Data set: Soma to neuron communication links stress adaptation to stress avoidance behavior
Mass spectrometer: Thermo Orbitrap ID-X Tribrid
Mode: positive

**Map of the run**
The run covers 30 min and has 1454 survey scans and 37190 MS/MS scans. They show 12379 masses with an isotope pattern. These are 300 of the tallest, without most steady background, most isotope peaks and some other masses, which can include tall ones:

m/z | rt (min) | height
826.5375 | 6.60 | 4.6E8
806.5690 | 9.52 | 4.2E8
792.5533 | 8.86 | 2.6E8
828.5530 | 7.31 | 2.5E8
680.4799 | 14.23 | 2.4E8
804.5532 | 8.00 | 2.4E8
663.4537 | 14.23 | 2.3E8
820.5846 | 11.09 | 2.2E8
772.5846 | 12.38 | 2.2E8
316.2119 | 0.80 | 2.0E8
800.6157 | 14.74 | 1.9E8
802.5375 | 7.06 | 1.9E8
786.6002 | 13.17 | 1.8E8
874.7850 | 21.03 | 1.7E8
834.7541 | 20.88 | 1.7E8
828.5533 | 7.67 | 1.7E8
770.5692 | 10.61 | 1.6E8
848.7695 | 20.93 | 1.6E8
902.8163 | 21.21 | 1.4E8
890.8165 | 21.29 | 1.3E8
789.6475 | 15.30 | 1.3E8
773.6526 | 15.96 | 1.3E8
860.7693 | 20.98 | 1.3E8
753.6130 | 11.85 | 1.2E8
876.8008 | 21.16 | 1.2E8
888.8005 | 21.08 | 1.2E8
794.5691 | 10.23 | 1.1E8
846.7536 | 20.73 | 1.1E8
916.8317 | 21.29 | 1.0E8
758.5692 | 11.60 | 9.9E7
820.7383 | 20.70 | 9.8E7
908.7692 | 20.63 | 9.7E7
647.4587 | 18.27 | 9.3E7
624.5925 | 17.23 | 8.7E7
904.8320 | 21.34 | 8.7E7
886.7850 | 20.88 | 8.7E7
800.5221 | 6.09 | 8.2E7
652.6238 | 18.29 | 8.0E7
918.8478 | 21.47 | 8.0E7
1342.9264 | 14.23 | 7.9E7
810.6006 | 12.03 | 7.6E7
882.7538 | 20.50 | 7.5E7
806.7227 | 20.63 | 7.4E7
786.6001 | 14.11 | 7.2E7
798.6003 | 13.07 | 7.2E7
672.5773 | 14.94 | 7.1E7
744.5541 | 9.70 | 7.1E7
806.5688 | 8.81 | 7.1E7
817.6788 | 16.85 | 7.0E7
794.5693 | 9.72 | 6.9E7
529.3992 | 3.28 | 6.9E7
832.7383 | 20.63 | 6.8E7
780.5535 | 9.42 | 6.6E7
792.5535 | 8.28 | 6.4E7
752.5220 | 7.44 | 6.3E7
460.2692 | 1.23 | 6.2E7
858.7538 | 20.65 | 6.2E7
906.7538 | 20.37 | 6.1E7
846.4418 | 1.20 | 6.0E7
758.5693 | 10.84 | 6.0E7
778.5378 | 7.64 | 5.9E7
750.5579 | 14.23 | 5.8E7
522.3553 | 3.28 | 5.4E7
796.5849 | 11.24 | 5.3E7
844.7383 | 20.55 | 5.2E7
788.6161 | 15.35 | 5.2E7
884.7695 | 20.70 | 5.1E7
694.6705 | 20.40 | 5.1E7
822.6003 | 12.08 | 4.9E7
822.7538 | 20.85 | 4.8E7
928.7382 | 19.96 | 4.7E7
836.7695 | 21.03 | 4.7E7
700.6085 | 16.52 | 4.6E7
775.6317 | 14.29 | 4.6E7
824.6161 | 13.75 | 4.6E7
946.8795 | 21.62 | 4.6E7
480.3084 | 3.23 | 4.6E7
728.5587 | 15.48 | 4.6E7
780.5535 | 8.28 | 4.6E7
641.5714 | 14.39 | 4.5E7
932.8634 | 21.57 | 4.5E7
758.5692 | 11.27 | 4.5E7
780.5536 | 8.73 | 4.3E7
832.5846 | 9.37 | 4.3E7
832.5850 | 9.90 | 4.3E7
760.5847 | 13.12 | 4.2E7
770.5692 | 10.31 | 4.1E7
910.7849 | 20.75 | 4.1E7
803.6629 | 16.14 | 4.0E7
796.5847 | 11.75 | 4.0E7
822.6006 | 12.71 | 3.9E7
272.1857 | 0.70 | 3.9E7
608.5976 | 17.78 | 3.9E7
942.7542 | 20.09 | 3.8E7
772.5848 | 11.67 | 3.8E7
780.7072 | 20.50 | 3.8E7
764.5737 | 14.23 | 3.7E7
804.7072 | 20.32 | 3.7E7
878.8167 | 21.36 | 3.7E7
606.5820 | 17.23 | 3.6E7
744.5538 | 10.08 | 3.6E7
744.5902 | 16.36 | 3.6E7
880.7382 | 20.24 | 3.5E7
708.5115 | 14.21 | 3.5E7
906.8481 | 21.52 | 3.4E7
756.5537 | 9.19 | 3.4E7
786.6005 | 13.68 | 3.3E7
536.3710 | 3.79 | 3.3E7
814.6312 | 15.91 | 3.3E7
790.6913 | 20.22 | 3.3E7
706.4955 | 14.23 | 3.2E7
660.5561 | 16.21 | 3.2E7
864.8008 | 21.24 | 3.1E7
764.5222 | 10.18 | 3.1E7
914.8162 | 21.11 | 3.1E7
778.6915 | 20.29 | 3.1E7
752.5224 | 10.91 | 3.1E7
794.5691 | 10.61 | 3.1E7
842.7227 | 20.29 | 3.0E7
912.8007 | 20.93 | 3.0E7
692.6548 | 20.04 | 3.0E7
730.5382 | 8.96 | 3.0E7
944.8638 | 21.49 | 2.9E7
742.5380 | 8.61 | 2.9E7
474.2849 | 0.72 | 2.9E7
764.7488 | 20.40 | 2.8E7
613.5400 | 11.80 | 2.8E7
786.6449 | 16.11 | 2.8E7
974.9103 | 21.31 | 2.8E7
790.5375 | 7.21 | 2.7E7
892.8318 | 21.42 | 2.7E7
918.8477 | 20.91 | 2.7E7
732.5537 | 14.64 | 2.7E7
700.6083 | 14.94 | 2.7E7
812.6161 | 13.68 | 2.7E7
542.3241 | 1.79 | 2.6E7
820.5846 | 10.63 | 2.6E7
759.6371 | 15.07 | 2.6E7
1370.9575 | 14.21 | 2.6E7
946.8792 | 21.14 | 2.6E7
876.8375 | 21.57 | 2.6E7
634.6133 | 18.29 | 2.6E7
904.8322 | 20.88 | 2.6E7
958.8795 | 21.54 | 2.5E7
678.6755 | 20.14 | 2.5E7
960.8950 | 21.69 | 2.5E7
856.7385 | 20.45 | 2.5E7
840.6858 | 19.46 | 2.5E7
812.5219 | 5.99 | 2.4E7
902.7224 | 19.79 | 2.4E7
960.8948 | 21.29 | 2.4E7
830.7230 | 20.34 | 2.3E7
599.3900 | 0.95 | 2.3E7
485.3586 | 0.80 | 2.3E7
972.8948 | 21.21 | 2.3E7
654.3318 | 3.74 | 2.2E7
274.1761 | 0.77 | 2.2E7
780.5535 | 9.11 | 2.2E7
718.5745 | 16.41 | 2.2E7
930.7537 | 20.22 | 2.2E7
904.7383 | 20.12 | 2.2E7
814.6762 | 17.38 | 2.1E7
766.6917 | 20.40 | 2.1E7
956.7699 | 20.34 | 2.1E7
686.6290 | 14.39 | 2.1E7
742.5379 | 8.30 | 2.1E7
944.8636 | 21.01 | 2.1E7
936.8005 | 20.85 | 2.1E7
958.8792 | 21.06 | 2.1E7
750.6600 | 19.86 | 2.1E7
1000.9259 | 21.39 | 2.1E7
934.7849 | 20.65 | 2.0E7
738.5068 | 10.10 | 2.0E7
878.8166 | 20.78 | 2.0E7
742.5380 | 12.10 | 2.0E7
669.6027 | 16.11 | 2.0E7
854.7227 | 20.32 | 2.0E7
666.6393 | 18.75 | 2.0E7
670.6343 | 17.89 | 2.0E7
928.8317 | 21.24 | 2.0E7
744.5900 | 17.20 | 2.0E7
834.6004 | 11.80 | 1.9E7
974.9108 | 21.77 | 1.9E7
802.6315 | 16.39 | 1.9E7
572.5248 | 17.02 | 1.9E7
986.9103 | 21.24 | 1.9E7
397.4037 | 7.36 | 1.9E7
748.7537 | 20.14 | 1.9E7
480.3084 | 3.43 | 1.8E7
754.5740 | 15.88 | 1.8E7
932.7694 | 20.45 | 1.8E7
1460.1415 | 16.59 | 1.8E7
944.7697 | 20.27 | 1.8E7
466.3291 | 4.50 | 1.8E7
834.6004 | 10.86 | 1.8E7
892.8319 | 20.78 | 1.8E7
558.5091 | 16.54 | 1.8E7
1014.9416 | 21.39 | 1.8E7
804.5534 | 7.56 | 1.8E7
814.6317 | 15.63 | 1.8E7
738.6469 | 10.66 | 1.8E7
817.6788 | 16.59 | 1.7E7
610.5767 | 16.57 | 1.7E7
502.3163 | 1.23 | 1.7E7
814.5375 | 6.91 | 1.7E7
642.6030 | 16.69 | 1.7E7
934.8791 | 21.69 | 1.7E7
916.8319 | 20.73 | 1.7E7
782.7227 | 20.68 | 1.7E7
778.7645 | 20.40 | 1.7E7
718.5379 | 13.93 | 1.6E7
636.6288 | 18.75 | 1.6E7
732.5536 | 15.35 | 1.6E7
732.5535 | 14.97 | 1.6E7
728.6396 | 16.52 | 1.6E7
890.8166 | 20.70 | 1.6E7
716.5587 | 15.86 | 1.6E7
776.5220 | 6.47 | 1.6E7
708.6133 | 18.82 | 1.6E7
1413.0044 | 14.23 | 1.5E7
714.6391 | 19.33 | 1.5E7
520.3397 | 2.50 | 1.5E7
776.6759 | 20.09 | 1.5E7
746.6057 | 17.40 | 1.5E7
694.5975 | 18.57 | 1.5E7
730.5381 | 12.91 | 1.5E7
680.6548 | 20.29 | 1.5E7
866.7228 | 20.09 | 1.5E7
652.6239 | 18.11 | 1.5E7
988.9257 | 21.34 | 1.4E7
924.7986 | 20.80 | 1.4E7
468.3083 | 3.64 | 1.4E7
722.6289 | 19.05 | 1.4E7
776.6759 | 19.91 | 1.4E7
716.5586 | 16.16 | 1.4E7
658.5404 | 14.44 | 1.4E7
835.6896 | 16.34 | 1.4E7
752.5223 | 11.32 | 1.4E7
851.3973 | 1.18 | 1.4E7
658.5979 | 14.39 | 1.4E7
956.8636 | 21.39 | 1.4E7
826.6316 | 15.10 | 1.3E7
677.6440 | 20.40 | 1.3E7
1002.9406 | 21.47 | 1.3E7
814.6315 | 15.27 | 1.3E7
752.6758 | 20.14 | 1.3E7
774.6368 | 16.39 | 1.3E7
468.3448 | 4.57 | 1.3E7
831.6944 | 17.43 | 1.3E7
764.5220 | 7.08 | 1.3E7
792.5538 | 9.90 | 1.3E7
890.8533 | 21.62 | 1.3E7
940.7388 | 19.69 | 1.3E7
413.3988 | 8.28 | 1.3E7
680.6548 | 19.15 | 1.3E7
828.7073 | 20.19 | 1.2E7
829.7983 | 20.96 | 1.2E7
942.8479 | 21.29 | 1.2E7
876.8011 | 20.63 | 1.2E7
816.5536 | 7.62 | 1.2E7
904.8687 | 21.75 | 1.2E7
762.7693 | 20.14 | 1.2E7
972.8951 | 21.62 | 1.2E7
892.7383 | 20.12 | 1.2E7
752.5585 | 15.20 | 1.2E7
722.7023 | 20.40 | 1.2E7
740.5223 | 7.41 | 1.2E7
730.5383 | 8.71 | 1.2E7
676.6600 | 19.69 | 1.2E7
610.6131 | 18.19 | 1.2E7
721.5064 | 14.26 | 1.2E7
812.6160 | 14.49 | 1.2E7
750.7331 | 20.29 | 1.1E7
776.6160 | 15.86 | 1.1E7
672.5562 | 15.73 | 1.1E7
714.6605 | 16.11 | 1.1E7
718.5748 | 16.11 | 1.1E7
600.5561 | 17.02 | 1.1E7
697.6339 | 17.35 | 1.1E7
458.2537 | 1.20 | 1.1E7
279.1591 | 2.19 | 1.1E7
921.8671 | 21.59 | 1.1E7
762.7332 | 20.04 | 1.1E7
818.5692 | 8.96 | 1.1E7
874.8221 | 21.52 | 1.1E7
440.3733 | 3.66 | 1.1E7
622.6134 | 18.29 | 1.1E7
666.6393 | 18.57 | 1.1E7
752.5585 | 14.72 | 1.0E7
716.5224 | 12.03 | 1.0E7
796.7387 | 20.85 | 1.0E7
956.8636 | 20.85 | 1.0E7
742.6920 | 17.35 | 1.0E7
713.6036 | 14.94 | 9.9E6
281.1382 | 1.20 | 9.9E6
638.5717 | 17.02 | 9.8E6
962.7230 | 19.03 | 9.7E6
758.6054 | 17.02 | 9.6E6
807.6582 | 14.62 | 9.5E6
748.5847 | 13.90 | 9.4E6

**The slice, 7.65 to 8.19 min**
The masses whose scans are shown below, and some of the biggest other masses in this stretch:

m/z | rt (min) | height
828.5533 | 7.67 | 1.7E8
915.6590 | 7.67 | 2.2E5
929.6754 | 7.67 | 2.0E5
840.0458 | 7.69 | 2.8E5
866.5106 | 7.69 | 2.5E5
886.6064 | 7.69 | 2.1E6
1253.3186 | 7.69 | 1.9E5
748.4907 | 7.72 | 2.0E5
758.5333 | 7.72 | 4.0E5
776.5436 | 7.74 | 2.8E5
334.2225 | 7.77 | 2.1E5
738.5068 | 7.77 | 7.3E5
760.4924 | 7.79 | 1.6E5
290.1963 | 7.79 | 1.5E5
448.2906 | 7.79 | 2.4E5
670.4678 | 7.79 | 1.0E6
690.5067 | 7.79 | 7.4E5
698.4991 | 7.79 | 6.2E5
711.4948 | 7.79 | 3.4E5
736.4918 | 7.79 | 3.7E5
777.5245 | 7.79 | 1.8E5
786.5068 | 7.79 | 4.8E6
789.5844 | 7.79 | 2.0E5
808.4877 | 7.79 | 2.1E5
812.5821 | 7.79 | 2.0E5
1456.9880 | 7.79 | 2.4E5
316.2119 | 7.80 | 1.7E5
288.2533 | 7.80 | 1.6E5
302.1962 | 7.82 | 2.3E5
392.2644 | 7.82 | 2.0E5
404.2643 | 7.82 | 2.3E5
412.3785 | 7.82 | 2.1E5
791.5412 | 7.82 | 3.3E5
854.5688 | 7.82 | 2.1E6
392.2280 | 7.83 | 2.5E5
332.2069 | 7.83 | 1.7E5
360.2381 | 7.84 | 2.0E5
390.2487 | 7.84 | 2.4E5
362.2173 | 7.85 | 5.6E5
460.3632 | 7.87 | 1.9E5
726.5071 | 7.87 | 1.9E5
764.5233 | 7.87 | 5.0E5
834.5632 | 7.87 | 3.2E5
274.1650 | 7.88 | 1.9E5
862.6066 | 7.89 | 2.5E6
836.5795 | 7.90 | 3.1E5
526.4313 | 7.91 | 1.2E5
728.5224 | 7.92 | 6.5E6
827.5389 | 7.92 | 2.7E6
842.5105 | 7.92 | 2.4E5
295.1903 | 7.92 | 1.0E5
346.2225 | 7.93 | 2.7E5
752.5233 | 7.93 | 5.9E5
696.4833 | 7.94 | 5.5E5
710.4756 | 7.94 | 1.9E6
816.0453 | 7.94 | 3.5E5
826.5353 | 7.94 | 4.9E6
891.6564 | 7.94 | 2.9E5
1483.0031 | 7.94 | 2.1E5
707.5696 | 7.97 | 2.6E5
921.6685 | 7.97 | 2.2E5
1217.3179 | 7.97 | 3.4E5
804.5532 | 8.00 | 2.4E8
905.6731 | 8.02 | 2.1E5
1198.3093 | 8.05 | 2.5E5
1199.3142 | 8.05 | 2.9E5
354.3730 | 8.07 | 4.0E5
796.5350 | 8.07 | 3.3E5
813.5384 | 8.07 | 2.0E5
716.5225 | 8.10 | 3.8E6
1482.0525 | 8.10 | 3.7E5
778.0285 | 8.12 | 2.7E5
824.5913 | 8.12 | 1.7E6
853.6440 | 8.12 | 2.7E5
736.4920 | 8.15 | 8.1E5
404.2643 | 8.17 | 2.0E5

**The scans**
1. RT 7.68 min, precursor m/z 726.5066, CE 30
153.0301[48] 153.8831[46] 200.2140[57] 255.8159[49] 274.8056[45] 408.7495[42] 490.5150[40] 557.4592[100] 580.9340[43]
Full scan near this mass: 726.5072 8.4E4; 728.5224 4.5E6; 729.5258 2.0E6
Best ion formula, uncertain: C40H73NO8P+.

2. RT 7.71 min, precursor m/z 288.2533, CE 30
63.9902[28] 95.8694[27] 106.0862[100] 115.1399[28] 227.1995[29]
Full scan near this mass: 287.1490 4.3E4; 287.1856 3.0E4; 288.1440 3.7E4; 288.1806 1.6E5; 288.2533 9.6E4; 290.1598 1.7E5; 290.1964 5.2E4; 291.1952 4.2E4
[M+H]+ of C16H33NO3; a weak lead is Lauryl diethanolamide, CCCCCCCCCCCC(=O)N(CCO)CCO or something close to it. The spectrum may be mixed.
Ranked candidates for C16H33NO3 [M+H]+: 32% Lauryl diethanolamide, CCCCCCCCCCCC(=O)N(CCO)CCO; 68% none of these
Peaks: 106.0862 = C4H12NO2+ loss of C12H22O; 227.1995 = C14H27O2+ loss of C2H7NO

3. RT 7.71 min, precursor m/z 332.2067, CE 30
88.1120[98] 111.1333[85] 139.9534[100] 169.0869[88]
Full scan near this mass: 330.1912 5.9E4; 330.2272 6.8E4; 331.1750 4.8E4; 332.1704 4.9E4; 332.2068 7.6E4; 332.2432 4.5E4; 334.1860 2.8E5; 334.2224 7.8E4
Best ion formula, uncertain: C16H30NO6+. This scan alone may not settle the call. The spectrum may be mixed.

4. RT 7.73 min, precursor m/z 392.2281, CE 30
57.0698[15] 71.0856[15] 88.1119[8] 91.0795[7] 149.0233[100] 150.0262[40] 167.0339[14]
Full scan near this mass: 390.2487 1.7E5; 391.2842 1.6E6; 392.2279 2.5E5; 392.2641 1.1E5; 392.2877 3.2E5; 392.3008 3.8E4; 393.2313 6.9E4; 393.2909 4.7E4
Best ion formula, uncertain: C18H34NO8+. This spectrum alone may not be enough to confirm it. The spectrum may be mixed.
Peaks: 57.0698 = C4H9+; 71.0856 = C5H11+; 149.0233 = C8H5O3+; 167.0339 = C8H7O4+

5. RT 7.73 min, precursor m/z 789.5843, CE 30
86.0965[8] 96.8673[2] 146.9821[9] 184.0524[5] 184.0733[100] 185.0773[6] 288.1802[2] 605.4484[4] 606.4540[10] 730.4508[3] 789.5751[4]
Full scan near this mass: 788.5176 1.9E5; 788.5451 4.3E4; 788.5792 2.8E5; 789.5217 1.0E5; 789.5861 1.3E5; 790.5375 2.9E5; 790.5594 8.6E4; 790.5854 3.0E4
Tentatively the lipid PS O-37:2 (C43H82NO9P, [M+H]+). What was isolated is the M+1 isotope of that ion.

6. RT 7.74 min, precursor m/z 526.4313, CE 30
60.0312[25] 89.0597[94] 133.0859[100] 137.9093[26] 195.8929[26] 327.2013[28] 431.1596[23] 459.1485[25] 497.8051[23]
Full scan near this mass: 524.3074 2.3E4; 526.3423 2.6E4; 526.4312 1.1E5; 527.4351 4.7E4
Likely formula C27H56O8 ([M+NH4]+, ion C27H60NO8+). This scan alone may not settle the call.
Ranked candidates for C27H56O8 [M+NH4]+: 21% CCCCCCCCCCCCCOCCOCCOCCOCCOCCOCCOCCO; 5% CCCCCCCCCCCC(C)OCCOCCOCCOCCOCCOCCOCCO (in silico); 74% none of these
Peaks: 327.2013 = C14H31O8+ loss of C13H29N

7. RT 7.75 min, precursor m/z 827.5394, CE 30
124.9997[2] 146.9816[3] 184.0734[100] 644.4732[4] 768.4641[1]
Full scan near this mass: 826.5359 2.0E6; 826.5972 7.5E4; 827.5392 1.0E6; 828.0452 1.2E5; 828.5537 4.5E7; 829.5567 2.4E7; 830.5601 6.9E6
Ion formula C46H78NNaO8P+; adduct and structure open. What was isolated is the M+1 isotope of that ion.

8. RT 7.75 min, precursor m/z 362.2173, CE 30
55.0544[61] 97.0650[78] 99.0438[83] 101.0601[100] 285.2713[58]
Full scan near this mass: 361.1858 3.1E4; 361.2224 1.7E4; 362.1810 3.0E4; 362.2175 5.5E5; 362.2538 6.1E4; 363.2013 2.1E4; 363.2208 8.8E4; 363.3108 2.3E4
Best ion formula, uncertain: C17H32NO7+.
Ranked candidates for C17H28O7 [M+NH4]+: 34% [6-oxo-6-(2-prop-2-enoyloxyethoxy)hexyl] 6-hydroxyhexanoate, C=CC(=O)OCCOC(=O)CCCCCOC(=O)CCCCCO; 66% none of these
Peaks: 55.0544 = C4H7+; 97.0650 = C6H9O+; 99.0438 = C5H7O2+; 101.0601 = C5H9O2+

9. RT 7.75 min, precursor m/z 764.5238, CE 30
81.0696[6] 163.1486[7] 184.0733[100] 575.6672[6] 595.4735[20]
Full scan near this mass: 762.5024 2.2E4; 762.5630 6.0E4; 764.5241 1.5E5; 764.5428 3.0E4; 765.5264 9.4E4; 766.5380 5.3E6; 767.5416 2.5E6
Ion formula C43H75NO8P+; adduct and structure open. Class: Glycerophospholipids. This scan alone may not settle the call.
Peaks: 81.0696 = C6H9+; 163.1486 = C12H19+; 184.0733 = C5H15NO4P+; 595.4735 = C42H61NO+•

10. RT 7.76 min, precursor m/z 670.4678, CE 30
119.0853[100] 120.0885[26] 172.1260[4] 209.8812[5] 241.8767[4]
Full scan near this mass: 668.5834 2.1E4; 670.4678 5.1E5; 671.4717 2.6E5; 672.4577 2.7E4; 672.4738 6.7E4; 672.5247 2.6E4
Best ion formula, uncertain: C40H64NO7+. This scan alone may not settle the call.
Peaks: 119.0853 = C9H11+

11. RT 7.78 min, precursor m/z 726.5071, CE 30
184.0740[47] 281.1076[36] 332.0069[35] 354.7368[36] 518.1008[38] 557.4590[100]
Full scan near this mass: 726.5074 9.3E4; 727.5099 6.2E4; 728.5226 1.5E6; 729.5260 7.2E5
Tentatively the lipid PC 32:4 (C40H72NO8P, [M+H]+).
Peaks: 184.0740 = C5H15NO4P+; 557.4590 = C39H59NO+•

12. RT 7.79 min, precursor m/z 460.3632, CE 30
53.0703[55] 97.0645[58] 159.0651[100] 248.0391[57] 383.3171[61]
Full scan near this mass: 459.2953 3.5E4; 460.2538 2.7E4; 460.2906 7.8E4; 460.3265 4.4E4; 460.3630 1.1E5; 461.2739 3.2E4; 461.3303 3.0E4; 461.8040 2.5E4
Best ion formula, uncertain: C25H50NO6+. The spectrum may be mixed.

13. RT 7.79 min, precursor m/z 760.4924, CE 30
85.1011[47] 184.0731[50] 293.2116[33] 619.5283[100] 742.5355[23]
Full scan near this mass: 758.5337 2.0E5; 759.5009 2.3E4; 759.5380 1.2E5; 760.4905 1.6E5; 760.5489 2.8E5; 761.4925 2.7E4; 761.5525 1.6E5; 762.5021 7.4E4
Best ion formula, uncertain: C43H71NO8P+. This scan alone may not settle the call. The spectrum may be mixed.
Peaks: 85.1011 = C6H13+; 184.0731 = C5H15NO4P+

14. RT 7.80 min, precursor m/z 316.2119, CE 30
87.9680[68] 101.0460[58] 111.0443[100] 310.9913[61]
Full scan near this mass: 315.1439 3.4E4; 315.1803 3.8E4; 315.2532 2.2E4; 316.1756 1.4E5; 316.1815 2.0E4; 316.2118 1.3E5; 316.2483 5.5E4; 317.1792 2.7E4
Best ion formula, uncertain: C16H30NO5+. The spectrum may be mixed.
Peaks: 111.0443 = C6H7O2+

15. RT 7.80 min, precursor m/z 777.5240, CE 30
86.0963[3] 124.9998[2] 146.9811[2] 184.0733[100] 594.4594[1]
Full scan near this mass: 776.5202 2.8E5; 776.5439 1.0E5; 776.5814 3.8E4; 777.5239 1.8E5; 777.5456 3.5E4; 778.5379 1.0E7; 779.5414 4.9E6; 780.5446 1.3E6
Ion formula C42H76NNaO8P+; adduct and structure open. What was isolated is the M+1 isotope of that ion.

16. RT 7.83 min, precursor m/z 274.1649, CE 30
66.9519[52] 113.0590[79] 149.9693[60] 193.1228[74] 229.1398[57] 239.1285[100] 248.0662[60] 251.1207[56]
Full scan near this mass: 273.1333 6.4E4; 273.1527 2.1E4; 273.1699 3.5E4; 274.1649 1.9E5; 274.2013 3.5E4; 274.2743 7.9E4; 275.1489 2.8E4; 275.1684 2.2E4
Ion formula C13H24NO5+; adduct and structure open. This scan alone may not settle the call.

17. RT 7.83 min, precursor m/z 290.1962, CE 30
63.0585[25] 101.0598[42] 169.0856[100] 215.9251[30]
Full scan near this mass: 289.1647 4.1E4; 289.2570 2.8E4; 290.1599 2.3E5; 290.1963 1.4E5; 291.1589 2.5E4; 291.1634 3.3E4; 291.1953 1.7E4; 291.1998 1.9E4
Best ion formula, uncertain: C14H28NO5+. This scan alone may not settle the call. Much of the strong signal is not assigned to this ion. The spectrum may be mixed.

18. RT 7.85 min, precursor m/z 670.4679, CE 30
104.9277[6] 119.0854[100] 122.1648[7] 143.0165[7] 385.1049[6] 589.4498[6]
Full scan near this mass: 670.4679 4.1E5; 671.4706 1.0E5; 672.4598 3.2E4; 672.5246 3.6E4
Best ion formula, uncertain: C40H64NO7+. This scan alone may not settle the call.
Peaks: 119.0854 = C9H11+

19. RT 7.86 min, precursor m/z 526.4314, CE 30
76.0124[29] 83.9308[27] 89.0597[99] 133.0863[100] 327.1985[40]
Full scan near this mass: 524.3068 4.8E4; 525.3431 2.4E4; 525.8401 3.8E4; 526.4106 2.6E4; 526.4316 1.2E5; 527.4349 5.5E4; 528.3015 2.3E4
Likely formula C27H56O8 ([M+NH4]+, ion C27H60NO8+). This scan alone may not settle the call.
Ranked candidates for C27H56O8 [M+NH4]+: 21% CCCCCCCCCCCCCOCCOCCOCCOCCOCCOCCOCCO; 5% CCCCCCCCCCCC(C)OCCOCCOCCOCCOCCOCCOCCO (in silico); 74% none of these

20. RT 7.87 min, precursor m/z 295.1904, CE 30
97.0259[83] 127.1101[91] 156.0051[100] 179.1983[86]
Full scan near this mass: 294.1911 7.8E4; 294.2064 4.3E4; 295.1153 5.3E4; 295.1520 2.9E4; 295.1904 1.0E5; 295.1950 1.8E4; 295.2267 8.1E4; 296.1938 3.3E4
Ion formula C17H27O4+; adduct and structure open. This scan alone may not settle the call. Much of the strong signal is not assigned to this ion. The spectrum may be mixed.

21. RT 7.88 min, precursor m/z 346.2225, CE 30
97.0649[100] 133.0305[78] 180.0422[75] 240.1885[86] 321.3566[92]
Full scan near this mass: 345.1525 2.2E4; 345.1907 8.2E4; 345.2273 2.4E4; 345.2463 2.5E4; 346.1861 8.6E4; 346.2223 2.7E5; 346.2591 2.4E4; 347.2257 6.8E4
Best ion formula, uncertain: C17H32NO6+. This scan alone may not settle the call. Much of the strong signal is not assigned to this ion.

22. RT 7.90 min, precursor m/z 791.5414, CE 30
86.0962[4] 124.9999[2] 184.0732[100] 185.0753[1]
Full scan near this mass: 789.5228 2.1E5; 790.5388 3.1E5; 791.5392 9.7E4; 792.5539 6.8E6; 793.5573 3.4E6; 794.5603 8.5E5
Ion formula C45H77NO8P+; adduct and structure open. Class: Glycerophospholipids. What was isolated is the M+1 isotope of that ion.

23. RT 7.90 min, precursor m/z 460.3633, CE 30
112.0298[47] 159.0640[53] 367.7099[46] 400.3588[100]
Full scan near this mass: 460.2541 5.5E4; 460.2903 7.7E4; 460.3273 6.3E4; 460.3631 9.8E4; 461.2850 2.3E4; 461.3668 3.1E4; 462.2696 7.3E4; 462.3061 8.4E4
Ion formula C25H50NO6+; adduct and structure open. This scan alone may not settle the call. Much of the strong signal is not assigned to this ion. The spectrum may be mixed.

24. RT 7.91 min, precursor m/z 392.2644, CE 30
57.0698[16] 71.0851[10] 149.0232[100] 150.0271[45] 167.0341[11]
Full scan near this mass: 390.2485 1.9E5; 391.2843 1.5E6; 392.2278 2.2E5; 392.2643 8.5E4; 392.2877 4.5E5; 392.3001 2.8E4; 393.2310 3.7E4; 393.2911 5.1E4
Best ion formula, uncertain: C19H38NO7+. This spectrum alone may not be enough to confirm it. The spectrum may be mixed.
Peaks: 57.0698 = C4H9+; 71.0851 = C5H11+; 149.0232 = C8H5O3+; 167.0341 = C8H7O4+

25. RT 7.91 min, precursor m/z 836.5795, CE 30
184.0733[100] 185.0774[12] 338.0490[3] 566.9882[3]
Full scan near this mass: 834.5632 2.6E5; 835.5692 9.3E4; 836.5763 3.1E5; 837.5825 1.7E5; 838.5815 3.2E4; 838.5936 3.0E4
Best ion formula, uncertain: C47H83NO9P+.
Peaks: 184.0733 = C5H15NO4P+

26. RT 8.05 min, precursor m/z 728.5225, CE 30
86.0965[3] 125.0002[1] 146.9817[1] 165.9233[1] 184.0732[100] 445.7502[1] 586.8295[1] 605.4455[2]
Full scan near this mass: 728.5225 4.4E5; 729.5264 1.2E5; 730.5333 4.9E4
Fragments are those of a phosphatidylcholine. Mass fits PC 32:3, C40H74NO8P, as [M+H]+.
Peaks: 184.0732 = C5H15NO4P+

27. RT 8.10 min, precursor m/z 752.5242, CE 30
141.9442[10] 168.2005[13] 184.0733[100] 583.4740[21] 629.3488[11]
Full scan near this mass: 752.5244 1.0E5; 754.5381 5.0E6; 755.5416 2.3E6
Lipid: PC 34:5 (C42H74NO8P, [M+H]+).
Peaks: 184.0733 = C5H15NO4P+; 583.4740 = C41H61NO+•

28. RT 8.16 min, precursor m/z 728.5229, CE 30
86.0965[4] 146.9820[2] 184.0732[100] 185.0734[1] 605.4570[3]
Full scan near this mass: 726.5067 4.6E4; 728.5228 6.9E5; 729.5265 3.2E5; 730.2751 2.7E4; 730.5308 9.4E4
Fragments are those of a phosphatidylcholine. Mass fits PC 32:3, C40H74NO8P, as [M+H]+.
Peaks: 184.0732 = C5H15NO4P+

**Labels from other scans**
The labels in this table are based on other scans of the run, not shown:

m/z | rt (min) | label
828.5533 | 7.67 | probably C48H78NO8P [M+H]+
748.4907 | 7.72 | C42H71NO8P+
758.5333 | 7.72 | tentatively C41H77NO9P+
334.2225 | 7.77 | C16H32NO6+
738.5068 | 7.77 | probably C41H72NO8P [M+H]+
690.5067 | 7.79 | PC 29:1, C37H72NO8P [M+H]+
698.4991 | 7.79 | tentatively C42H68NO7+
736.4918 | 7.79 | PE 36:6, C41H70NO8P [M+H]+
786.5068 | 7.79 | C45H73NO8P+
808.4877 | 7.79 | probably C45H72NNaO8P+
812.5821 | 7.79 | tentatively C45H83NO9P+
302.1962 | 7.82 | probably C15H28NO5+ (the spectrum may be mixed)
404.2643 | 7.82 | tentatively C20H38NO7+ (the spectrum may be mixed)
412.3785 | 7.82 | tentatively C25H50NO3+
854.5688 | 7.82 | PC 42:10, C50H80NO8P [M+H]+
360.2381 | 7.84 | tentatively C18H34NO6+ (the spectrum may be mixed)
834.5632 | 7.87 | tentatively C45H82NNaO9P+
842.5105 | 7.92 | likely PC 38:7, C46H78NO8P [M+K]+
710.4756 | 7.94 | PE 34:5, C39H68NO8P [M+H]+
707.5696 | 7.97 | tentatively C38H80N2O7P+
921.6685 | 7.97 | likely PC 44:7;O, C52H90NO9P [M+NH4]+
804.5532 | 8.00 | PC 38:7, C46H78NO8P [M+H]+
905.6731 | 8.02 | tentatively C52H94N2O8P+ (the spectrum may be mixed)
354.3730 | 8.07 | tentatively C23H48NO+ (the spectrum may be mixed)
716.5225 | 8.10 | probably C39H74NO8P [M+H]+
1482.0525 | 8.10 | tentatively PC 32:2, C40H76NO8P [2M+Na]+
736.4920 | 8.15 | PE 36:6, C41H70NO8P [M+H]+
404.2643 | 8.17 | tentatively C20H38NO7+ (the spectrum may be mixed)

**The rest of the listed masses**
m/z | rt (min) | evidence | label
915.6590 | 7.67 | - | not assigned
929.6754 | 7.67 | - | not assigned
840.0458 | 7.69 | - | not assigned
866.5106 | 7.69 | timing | probably [M+K]+ of the molecule that gives 828.5533 (C48H78NO8P)
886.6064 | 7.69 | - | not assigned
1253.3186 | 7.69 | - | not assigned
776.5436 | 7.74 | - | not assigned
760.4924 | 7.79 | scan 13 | tentatively C43H71NO8P+ (the spectrum may be mixed)
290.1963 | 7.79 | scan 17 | tentatively C14H28NO5+ (the spectrum may be mixed)
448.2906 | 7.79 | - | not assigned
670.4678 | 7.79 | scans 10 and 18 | tentatively C40H64NO7+
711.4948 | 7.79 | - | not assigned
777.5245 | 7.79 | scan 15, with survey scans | probably an isotope peak of 776.5201
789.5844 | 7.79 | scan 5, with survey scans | probably an isotope peak of 788.5795
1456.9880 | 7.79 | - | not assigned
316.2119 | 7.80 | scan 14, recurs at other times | tentatively C16H30NO5+ (the spectrum may be mixed) (perhaps background, or a peak's tail)
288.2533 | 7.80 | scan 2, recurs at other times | tentatively Lauryl diethanolamide or an isomer, C16H33NO3 [M+H]+ (the spectrum may be mixed), usually a lab contaminant (perhaps background, or a peak's tail)
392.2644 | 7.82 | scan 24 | tentatively C19H38NO7+ (the spectrum may be mixed)
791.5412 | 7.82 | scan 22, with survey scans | probably an isotope peak of 790.5384
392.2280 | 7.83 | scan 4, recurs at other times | tentatively C18H34NO8+ (the spectrum may be mixed) (perhaps background, or a peak's tail)
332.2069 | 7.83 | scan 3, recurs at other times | tentatively C16H30NO6+ (the spectrum may be mixed) (perhaps background, or a peak's tail)
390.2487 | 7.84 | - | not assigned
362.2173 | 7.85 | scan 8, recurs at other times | tentatively C17H32NO7+ (perhaps background, or a peak's tail)
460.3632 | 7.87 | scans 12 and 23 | tentatively C25H50NO6+ (the spectrum may be mixed)
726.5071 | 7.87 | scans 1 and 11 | tentatively PC 32:4, C40H72NO8P [M+H]+
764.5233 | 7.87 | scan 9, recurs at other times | probably C43H75NO8P+ (perhaps background, or a peak's tail)
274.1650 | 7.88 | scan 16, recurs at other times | probably C13H24NO5+ (perhaps background, or a peak's tail)
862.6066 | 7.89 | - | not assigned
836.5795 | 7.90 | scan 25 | tentatively C47H83NO9P+
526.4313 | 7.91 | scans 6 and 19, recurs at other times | probably C27H56O8 [M+NH4]+ (perhaps background, or a peak's tail)
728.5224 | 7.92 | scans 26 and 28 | PC 32:3, C40H74NO8P [M+H]+
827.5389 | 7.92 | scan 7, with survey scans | probably an isotope peak of 826.5353
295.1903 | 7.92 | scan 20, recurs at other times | probably C17H27O4+ (the spectrum may be mixed) (perhaps background, or a peak's tail)
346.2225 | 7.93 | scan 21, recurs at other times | tentatively C17H32NO6+ (the spectrum may be mixed) (perhaps background, or a peak's tail)
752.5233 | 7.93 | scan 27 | PC 34:5, C42H74NO8P [M+H]+
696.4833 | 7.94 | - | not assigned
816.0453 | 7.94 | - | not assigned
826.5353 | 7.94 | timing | probably [M+Na]+ of the molecule that gives 804.5532 (PC 38:7)
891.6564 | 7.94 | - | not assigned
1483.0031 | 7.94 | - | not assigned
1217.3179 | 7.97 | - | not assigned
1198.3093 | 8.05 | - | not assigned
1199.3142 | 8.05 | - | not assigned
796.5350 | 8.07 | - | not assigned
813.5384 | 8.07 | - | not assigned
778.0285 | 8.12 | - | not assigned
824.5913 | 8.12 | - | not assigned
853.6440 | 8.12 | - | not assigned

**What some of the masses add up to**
- At 7.67 min, 2 masses probably come from one molecule, C48H78NO8P: 828.5533 [M+H]+ and 866.5106 [M+K]+.
- At 8.00 min, 2 masses probably come from one molecule, PC 38:7 (C46H78NO8P): 804.5532 [M+H]+ and 826.5353 [M+Na]+.